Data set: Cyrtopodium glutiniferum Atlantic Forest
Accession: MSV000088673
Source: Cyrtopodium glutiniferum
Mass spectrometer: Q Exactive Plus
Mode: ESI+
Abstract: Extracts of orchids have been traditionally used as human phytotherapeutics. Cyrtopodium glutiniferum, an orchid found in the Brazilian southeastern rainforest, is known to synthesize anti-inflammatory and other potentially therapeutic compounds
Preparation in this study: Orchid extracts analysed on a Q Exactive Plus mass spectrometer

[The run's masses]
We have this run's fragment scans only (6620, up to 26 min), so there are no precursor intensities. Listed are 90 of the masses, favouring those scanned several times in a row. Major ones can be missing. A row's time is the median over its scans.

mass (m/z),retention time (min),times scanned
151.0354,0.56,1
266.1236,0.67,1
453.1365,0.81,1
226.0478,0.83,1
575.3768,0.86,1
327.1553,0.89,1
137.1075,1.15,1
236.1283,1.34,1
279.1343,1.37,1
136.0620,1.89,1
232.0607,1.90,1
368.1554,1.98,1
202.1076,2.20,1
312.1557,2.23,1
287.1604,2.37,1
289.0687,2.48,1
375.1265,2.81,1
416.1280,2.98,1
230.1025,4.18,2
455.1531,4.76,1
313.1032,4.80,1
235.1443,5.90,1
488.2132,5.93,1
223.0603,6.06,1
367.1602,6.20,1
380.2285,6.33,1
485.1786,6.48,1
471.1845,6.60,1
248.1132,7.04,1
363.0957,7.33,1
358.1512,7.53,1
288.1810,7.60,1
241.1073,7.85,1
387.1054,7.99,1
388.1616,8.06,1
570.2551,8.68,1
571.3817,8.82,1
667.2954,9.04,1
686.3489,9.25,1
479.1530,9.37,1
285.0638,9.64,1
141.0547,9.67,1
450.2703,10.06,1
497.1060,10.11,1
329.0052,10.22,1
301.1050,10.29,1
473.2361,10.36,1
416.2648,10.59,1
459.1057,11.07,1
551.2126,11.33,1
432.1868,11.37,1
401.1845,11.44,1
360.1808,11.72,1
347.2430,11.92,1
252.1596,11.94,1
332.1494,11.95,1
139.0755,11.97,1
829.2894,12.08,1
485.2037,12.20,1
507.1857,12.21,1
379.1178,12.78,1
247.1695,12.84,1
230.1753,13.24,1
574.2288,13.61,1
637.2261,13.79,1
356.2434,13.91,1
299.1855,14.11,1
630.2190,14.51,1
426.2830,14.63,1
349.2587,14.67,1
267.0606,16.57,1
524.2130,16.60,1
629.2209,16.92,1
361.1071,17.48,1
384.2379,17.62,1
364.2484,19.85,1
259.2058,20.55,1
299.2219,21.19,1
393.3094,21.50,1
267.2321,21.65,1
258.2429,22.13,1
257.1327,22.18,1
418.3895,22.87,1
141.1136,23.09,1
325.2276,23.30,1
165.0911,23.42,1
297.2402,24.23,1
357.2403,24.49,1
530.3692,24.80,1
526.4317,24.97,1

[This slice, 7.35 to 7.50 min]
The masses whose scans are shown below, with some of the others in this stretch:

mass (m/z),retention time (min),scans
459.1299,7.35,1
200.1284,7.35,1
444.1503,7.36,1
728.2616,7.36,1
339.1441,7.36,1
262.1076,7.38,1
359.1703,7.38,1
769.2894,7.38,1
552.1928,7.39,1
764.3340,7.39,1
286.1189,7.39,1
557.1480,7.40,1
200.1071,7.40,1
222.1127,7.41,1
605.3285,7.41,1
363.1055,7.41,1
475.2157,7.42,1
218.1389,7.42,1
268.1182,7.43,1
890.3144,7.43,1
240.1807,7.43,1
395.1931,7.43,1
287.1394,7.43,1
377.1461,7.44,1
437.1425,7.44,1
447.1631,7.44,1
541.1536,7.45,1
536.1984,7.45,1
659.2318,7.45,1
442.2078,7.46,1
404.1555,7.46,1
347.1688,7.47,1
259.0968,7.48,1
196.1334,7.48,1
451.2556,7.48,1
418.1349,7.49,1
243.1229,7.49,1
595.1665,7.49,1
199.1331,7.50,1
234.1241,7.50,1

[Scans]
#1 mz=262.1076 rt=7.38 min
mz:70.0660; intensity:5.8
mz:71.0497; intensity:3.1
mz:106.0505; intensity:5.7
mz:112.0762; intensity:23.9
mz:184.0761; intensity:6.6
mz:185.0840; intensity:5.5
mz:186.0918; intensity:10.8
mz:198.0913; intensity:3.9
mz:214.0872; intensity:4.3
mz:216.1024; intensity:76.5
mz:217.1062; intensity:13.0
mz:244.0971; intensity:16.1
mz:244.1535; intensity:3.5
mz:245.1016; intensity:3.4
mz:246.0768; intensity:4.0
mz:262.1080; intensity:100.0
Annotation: C14H16NO4+; most likely C14H15NO4 as [M+H]+. No structure assigned.
Assigned peaks: 70.0660 C4H8N+ | 71.0497 C4H7O+ | 106.0505 C3H8NO3+ | 112.0762 C6H10NO+ | 184.0761 C12H10NO+ | 186.0918 C12H12NO+ | 198.0913 C13H12NO+ | 214.0872 C13H12NO2+ | 216.1024 C13H14NO2+ | 244.0971 C14H14NO3+ | 246.0768 C13H12NO4+ | 262.1080 precursor

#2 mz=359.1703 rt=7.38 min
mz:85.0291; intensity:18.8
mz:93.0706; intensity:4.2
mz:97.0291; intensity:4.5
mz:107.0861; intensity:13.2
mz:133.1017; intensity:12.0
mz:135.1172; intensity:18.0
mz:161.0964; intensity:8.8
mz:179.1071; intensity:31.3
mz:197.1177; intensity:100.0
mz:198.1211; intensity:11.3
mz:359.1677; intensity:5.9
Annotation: The ion is C17H27O8+. Class: Organooxygen compounds.
Assigned peaks: 85.0291 C4H5O2+ | 93.0706 C7H9+ | 97.0291 C5H5O2+ | 107.0861 C8H11+ | 133.1017 C10H13+ | 135.1172 C10H15+ | 161.0964 C11H13O+ | 179.1071 C11H15O2+ | 197.1177 C11H17O3+ | 359.1677 precursor

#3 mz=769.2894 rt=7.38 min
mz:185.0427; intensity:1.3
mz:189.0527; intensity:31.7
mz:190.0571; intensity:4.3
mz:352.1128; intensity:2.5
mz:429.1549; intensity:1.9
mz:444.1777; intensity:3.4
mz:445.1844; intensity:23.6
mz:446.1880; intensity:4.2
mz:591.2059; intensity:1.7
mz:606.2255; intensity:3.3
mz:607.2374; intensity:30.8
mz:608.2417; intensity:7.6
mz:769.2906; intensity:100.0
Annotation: C34H50NaO18+; most likely C34H50O18 as [M+Na]+. No structure assigned.
Possible structures for C34H50O18 [M+Na]+ (probability): COc1cc(CC(CO)C(CO)Cc2cc(OC)c(OC3OC(CO)C(O)C(O)C3O)c(OC)c2)cc(OC)c1OC1OC(CO)C(O)C(O)C1O (in silico): 22% | something else: 78%
Assigned peaks: 185.0427 C6H10NaO5+ | 189.0527 C9H10NaO3+ | 444.1777 C22H29NaO8+• | 445.1844 C22H30NaO8+ | 591.2059 C27H36NaO13+ | 607.2374 C28H40NaO13+ | 769.2906 precursor

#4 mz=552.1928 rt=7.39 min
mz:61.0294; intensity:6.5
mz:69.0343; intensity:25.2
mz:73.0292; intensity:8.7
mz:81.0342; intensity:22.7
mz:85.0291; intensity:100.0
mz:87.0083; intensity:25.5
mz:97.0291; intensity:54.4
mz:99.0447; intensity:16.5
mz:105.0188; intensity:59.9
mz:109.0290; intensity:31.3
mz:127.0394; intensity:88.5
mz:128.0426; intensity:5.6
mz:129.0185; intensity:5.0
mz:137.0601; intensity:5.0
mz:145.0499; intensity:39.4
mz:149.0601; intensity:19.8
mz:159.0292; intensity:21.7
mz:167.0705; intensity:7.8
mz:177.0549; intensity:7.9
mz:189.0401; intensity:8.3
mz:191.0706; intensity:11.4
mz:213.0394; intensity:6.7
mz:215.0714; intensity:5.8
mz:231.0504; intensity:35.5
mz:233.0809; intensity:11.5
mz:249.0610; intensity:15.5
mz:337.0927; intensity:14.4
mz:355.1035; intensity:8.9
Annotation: C22H34NO15+; most likely C22H30O15 as [M+NH4]+. No structure assigned.
Assigned peaks: 61.0294 C2H5O2+ | 69.0343 C4H5O+ | 73.0292 C3H5O2+ | 81.0342 C5H5O+ | 85.0291 C4H5O2+ | 87.0083 C3H3O3+ | 97.0291 C5H5O2+ | 99.0447 C5H7O2+ | 105.0188 C3H5O4+ | 109.0290 C6H5O2+ | 127.0394 C6H7O3+ | 129.0185 C5H5O4+ | 137.0601 C8H9O2+ | 145.0499 C6H9O4+ | 149.0601 C9H9O2+ | 159.0292 C6H7O5+ | 167.0705 C9H11O3+ | 177.0549 C10H9O3+ | 189.0401 C7H9O6+ | 191.0706 C11H11O3+ | 213.0394 C9H9O6+ | 215.0714 C13H11O3+ | 231.0504 C9H11O7+ | 233.0809 C13H13O4+ | 249.0610 C9H13O8+ | 355.1035 C16H19O9+

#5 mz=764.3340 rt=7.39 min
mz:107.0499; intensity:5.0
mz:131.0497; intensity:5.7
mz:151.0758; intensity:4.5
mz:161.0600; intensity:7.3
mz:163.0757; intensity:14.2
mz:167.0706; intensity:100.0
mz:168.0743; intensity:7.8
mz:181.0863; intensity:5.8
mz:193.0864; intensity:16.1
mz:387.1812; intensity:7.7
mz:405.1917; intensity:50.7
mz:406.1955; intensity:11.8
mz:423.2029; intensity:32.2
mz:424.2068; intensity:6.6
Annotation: Elutes with scan 3, and together they fit one molecule, C34H50O18, as [M+Na]+ there and [M+NH4]+ here. The ion is then C34H54NO18+.
Assigned peaks: 107.0499 C7H7O+ | 131.0497 C9H7O+ | 151.0758 C9H11O2+ | 161.0600 C10H9O2+ | 163.0757 C10H11O2+ | 167.0706 C9H11O3+ | 181.0863 C10H13O3+ | 193.0864 C11H13O3+ | 387.1812 C22H27O6+ | 405.1917 C22H29O7+ | 423.2029 C22H31O8+

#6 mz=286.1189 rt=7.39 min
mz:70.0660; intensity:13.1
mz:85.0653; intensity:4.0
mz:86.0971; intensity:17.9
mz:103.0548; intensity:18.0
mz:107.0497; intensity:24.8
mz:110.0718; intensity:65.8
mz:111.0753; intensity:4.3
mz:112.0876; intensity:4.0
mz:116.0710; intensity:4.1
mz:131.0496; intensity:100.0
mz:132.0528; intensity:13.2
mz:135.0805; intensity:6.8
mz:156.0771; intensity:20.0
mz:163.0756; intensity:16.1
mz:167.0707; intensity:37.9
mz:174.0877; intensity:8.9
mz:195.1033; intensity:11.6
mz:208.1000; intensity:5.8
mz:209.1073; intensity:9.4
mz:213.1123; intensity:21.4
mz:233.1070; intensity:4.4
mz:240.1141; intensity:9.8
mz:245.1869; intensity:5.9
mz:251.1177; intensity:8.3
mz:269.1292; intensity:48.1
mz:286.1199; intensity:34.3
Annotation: C15H16N3O3+; most likely C15H15N3O3 as [M+H]+. No structure assigned.
Assigned peaks: 70.0660 C4H8N+ | 85.0653 C5H9O+ | 103.0548 C8H7+ | 107.0497 C7H7O+ | 110.0718 C5H8N3+ | 112.0876 C5H10N3+ | 116.0710 C5H10NO2+ | 131.0496 C9H7O+ | 135.0805 C9H11O+ | 156.0771 C6H10N3O2+ | 163.0756 C10H11O2+ | 167.0707 C9H11O3+ | 209.1073 C14H13N2+ | 240.1141 C14H14N3O+ | 286.1199 precursor

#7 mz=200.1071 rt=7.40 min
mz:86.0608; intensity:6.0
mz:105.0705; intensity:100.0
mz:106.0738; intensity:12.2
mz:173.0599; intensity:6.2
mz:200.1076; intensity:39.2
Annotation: The ion is C13H14NO+.
Assigned peaks: 86.0608 C4H8NO+ | 105.0705 C8H9+ | 200.1076 precursor

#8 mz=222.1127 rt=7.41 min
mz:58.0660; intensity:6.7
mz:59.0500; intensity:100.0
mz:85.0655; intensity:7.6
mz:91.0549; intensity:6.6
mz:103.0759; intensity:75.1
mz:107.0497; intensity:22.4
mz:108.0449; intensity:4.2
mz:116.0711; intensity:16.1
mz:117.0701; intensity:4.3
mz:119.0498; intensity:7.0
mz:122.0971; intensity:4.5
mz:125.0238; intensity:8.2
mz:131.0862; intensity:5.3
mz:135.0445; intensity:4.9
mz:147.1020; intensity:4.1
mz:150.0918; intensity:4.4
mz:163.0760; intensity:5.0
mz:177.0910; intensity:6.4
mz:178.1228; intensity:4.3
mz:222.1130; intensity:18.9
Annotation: The ion is C12H16NO3+.
Assigned peaks: 58.0660 C3H8N+ | 59.0500 C3H7O+ | 85.0655 C5H9O+ | 91.0549 C7H7+ | 103.0759 C5H11O2+ | 107.0497 C7H7O+ | 108.0449 C6H6NO+ | 116.0711 C5H10NO2+ | 117.0701 C9H9+ | 119.0498 C8H7O+ | 122.0971 C8H12N+ | 125.0238 C6H5O3+ | 131.0862 C10H11+ | 135.0445 C8H7O2+ | 150.0918 C9H12NO+ | 163.0760 C10H11O2+ | 177.0910 C11H13O2+ | 178.1228 C11H16NO+ | 222.1130 precursor

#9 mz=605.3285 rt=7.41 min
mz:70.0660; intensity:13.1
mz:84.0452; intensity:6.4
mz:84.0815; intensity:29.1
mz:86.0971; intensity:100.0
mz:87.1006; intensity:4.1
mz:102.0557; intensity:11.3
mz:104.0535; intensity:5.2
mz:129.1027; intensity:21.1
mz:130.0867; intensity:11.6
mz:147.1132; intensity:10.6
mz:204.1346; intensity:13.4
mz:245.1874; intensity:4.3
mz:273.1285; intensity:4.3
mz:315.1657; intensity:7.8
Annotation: Low-mass fragments fit 147.1132 C6H15N2O2+, 130.0867 C6H12NO2+, 129.1027 C6H13N2O+, 102.0557 C4H8NO2+, 86.0971 C5H12N+, 84.0815 C5H10N+, 84.0452 C4H6NO+. Formula candidates: C28H49N2O12+, score 0.35.

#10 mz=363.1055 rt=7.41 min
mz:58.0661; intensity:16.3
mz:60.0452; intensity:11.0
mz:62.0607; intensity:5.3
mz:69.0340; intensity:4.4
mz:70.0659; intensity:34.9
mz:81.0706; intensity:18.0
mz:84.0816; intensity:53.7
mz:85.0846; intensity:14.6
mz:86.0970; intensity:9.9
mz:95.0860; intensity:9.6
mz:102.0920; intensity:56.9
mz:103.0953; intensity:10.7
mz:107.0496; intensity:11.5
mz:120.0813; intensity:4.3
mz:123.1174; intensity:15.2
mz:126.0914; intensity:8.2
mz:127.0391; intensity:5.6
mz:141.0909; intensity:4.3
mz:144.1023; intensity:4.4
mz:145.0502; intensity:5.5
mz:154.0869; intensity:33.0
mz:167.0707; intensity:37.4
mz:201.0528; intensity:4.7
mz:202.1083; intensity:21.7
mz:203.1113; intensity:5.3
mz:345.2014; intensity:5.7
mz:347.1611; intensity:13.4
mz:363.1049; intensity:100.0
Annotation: Low-mass fragments fit 154.0869 C8H12NO2+, 145.0502 C6H9O4+, 144.1023 C7H14NO2+, 127.0391 C6H7O3+, 126.0914 C7H12NO+, 123.1174 C9H15+, 120.0813 C8H10N+, 107.0496 C7H7O+, 102.0920 C5H12NO+, 95.0860 C7H11+, 86.0970 C5H12N+, 84.0816 C5H10N+, 81.0706 C6H9+, 69.0340 C4H5O+, 62.0607 C2H8NO+.

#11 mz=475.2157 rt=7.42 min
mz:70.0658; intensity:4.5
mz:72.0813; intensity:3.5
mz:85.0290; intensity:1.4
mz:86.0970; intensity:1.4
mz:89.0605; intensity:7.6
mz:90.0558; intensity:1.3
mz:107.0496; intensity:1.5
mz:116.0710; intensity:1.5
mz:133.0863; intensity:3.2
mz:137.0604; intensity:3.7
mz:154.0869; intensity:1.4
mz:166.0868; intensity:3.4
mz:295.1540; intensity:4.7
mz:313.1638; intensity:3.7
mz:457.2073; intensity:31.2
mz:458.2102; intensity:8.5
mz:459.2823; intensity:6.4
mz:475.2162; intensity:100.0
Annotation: Losses from the precursor: H2O to 457.2073, C6H10O5 to 313.1638, C6H12O6 to 295.1540. Low-mass fragments fit 137.0604 C8H9O2+, 133.0863 C6H13O3+, 89.0605 C4H9O2+, 72.0813 C4H10N+, 70.0658 C4H8N+. Formula candidates: C21H32N4NaO7+, score 0.15.

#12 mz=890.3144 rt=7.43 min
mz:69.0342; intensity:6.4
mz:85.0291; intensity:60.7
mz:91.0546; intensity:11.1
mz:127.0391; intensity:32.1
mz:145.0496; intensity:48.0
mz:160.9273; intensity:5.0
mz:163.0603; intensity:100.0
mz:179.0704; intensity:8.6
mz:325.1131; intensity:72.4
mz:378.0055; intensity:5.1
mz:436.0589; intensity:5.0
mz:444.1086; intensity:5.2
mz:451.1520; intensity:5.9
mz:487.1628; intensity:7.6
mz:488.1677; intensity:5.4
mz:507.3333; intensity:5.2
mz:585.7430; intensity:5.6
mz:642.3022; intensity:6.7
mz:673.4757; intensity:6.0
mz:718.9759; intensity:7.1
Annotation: Low-mass fragments fit 127.0391 C6H7O3+, 91.0546 C7H7+, 85.0291 C4H5O2+, 69.0342 C4H5O+.

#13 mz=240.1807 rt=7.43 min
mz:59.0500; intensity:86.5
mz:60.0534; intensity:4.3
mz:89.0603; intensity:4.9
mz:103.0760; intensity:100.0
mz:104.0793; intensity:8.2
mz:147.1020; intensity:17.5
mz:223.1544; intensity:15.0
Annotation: Best structure, with high confidence: Tetraglyme, COCCOCCOCCOCCOC (C10H22O5, [M+NH4]+).
Possible structures for C10H22O5 [M+NH4]+ (probability): Tetraglyme, COCCOCCOCCOCCOC: 98% | something else: 2%
Assigned peaks: 59.0500 C3H7O+ | 89.0603 C4H9O2+ (*COCCOC) | 103.0760 C5H11O2+ (*CCOCCOC) | 147.1020 C7H15O3+ (*CCOCCOCCOC) | 223.1544 C10H23O5+

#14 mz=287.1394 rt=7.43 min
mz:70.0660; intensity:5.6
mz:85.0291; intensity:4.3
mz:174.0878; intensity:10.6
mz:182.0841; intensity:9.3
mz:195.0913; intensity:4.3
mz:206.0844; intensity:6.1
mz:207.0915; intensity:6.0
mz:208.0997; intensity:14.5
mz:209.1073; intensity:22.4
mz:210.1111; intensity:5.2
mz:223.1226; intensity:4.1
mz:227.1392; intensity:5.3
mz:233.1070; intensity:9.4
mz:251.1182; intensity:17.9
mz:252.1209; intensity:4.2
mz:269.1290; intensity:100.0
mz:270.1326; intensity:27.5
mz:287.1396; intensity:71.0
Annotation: C16H19N2O3+; most likely C16H18N2O3 as [M+H]+. No structure assigned. Class: Harmala alkaloids.
Assigned peaks: 70.0660 C4H8N+ | 85.0291 C4H5O2+ | 208.0997 C14H12N2+• | 209.1073 C14H13N2+ | 251.1182 C16H15N2O+ | 269.1290 C16H17N2O2+ | 287.1396 precursor

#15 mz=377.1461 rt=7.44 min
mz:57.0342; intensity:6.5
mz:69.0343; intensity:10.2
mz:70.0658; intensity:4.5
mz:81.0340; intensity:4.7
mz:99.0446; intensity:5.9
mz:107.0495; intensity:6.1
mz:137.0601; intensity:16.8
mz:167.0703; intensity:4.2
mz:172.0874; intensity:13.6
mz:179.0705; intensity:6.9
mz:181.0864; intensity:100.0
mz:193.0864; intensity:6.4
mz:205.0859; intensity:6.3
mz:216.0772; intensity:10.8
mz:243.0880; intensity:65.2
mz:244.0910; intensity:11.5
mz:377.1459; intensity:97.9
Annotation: [M+H]+ of C17H20N4O6; best candidate, uncertain: Riboflavin, Cc1cc2nc3c(=O)[nH]c(=O)nc-3n(CC(O)C(O)C(O)CO)c2cc1C.
Possible structures for C17H20N4O6 [M+H]+ (probability): Riboflavin, Cc1cc2nc3c(=O)[nH]c(=O)nc-3n(CC(O)C(O)C(O)CO)c2cc1C: 69% | Cc1cc2nc3[nH]c(=O)n(CC(O)C(O)C(O)CO)c(=O)c3nc2cc1C: 11% | Cc1cc2nc(-c3nnco3)c(=O)n(CC(O)C(O)C(O)CO)c2cc1C: 7% | Cc1cccc2c1nc1c(=O)n(C)c(=O)nc-1n2CC(O)C(O)C(O)CO: 4% | something else: 9%
Assigned peaks: 57.0342 C3H5O+ | 69.0343 C4H5O+ | 70.0658 C4H8N+ | 81.0340 C5H5O+ | 99.0446 C5H7O2+ | 107.0495 C7H7O+ | 137.0601 C8H9O2+ | 167.0703 C9H11O3+ | 172.0874 C10H10N3+ | 179.0705 C10H11O3+ | 181.0864 C10H13O3+ | 193.0864 C11H13O3+ | 205.0859 C12H13O3+ | 216.0772 C11H10N3O2+ | 377.1459 precursor

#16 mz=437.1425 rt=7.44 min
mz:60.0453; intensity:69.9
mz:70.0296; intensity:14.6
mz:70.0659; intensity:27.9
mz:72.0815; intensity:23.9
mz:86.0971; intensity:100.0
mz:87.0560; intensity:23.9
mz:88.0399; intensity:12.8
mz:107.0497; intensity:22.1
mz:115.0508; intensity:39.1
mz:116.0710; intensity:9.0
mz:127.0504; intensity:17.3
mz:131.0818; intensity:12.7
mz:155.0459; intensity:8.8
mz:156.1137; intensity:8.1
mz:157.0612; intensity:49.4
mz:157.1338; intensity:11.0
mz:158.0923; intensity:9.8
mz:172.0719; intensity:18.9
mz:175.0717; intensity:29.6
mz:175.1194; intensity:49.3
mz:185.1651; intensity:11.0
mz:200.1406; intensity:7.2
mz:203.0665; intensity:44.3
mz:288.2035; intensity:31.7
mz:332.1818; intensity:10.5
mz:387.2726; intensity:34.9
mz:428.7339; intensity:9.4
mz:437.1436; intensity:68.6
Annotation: Low-mass fragments fit 157.1338 C8H17N2O+, 157.0612 C6H9N2O3+, 156.1137 C7H14N3O+, 155.0459 C6H7N2O3+, 131.0818 C5H11N2O2+, 127.0504 C5H7N2O2+, 116.0710 C5H10NO2+, 115.0508 C4H7N2O2+, 107.0497 C7H7O+, 88.0399 C3H6NO2+, 87.0560 C3H7N2O+, 86.0971 C5H12N+, 72.0815 C4H10N+, 70.0659 C4H8N+.

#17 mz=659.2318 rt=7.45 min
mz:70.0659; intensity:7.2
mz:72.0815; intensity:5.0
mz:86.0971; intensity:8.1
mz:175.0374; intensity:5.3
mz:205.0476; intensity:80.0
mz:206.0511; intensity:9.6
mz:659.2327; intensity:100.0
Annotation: Low-mass fragments fit 86.0971 C5H12N+, 72.0815 C4H10N+.

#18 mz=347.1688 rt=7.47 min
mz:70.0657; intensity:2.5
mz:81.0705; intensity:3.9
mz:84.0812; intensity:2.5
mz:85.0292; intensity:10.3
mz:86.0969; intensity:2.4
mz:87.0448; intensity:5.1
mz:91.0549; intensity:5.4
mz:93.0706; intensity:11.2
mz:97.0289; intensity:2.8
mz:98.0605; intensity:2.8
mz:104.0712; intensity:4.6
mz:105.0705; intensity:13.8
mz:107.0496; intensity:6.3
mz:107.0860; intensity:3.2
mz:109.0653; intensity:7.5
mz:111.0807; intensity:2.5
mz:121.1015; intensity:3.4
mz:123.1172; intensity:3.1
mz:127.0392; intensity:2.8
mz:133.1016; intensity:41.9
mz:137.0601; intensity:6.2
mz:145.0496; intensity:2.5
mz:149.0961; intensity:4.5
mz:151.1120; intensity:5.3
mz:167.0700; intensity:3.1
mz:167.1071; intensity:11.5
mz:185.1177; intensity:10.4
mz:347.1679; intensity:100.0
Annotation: Low-mass fragments fit 151.1120 C10H15O+, 133.1016 C10H13+, 127.0392 C6H7O3+, 123.1172 C9H15+, 121.1015 C9H13+, 111.0807 C7H11O+, 109.0653 C7H9O+, 107.0860 C8H11+, 107.0496 C7H7O+, 105.0705 C8H9+, 104.0712 C4H10NO2+, 98.0605 C5H8NO+, 97.0289 C5H5O2+, 93.0706 C7H9+, 91.0549 C7H7+, 87.0448 C4H7O2+, 86.0969 C5H12N+, 85.0292 C4H5O2+, 84.0812 C5H10N+, 81.0705 C6H9+, 70.0657 C4H8N+.

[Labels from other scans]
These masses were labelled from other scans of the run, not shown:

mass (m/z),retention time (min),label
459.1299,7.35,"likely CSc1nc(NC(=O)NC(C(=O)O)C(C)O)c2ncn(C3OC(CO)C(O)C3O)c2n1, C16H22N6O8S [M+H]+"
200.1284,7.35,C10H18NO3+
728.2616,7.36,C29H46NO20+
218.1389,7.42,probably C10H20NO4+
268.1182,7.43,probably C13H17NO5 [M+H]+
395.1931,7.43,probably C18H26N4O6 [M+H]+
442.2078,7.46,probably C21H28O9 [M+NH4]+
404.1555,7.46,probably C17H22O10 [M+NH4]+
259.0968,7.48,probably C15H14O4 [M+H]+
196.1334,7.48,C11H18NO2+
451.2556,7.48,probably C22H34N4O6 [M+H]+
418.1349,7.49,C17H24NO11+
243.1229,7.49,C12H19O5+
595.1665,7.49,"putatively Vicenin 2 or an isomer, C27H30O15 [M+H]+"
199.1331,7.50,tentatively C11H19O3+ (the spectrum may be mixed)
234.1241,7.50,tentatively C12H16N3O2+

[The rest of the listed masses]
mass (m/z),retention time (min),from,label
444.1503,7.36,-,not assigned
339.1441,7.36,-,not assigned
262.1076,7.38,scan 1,probably C14H15NO4 [M+H]+
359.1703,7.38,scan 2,C17H27O8+
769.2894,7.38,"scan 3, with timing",probably [M+Na]+ of the molecule that gives 764.3340 (C34H50O18)
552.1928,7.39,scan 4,probably C22H30O15 [M+NH4]+
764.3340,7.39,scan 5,probably C34H50O18 [M+NH4]+
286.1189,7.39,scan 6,probably C15H15N3O3 [M+H]+
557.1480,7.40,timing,probably [M+Na]+ of the molecule that gives 552.1928 (C22H30O15)
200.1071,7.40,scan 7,C13H14NO+
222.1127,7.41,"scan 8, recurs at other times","C12H16NO3+ (perhaps background, or a peak's tail)"
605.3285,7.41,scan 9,not assigned
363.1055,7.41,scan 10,not assigned
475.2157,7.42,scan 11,not assigned
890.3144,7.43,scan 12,not assigned
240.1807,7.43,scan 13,"Tetraglyme, C10H22O5 [M+NH4]+, usually a lab contaminant"
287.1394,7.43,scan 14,probably C16H18N2O3 [M+H]+
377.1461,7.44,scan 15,"tentatively Riboflavin, C17H20N4O6 [M+H]+"
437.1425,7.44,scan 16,not assigned
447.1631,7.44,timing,probably [M+Na]+ of the molecule that gives 442.2078 (C21H28O9)
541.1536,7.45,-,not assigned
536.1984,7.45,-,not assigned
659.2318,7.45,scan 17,not assigned
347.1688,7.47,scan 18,not assigned

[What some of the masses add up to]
- At 7.39 min, 2 masses probably come from one molecule, C22H30O15: 552.1928 [M+NH4]+ and 557.1480 [M+Na]+.
- At 7.39 min, 2 masses probably come from one molecule, C34H50O18: 764.3340 [M+NH4]+ and 769.2894 [M+Na]+.
- At 7.46 min, 2 masses probably come from one molecule, C21H28O9: 442.2078 [M+NH4]+ and 447.1631 [M+Na]+.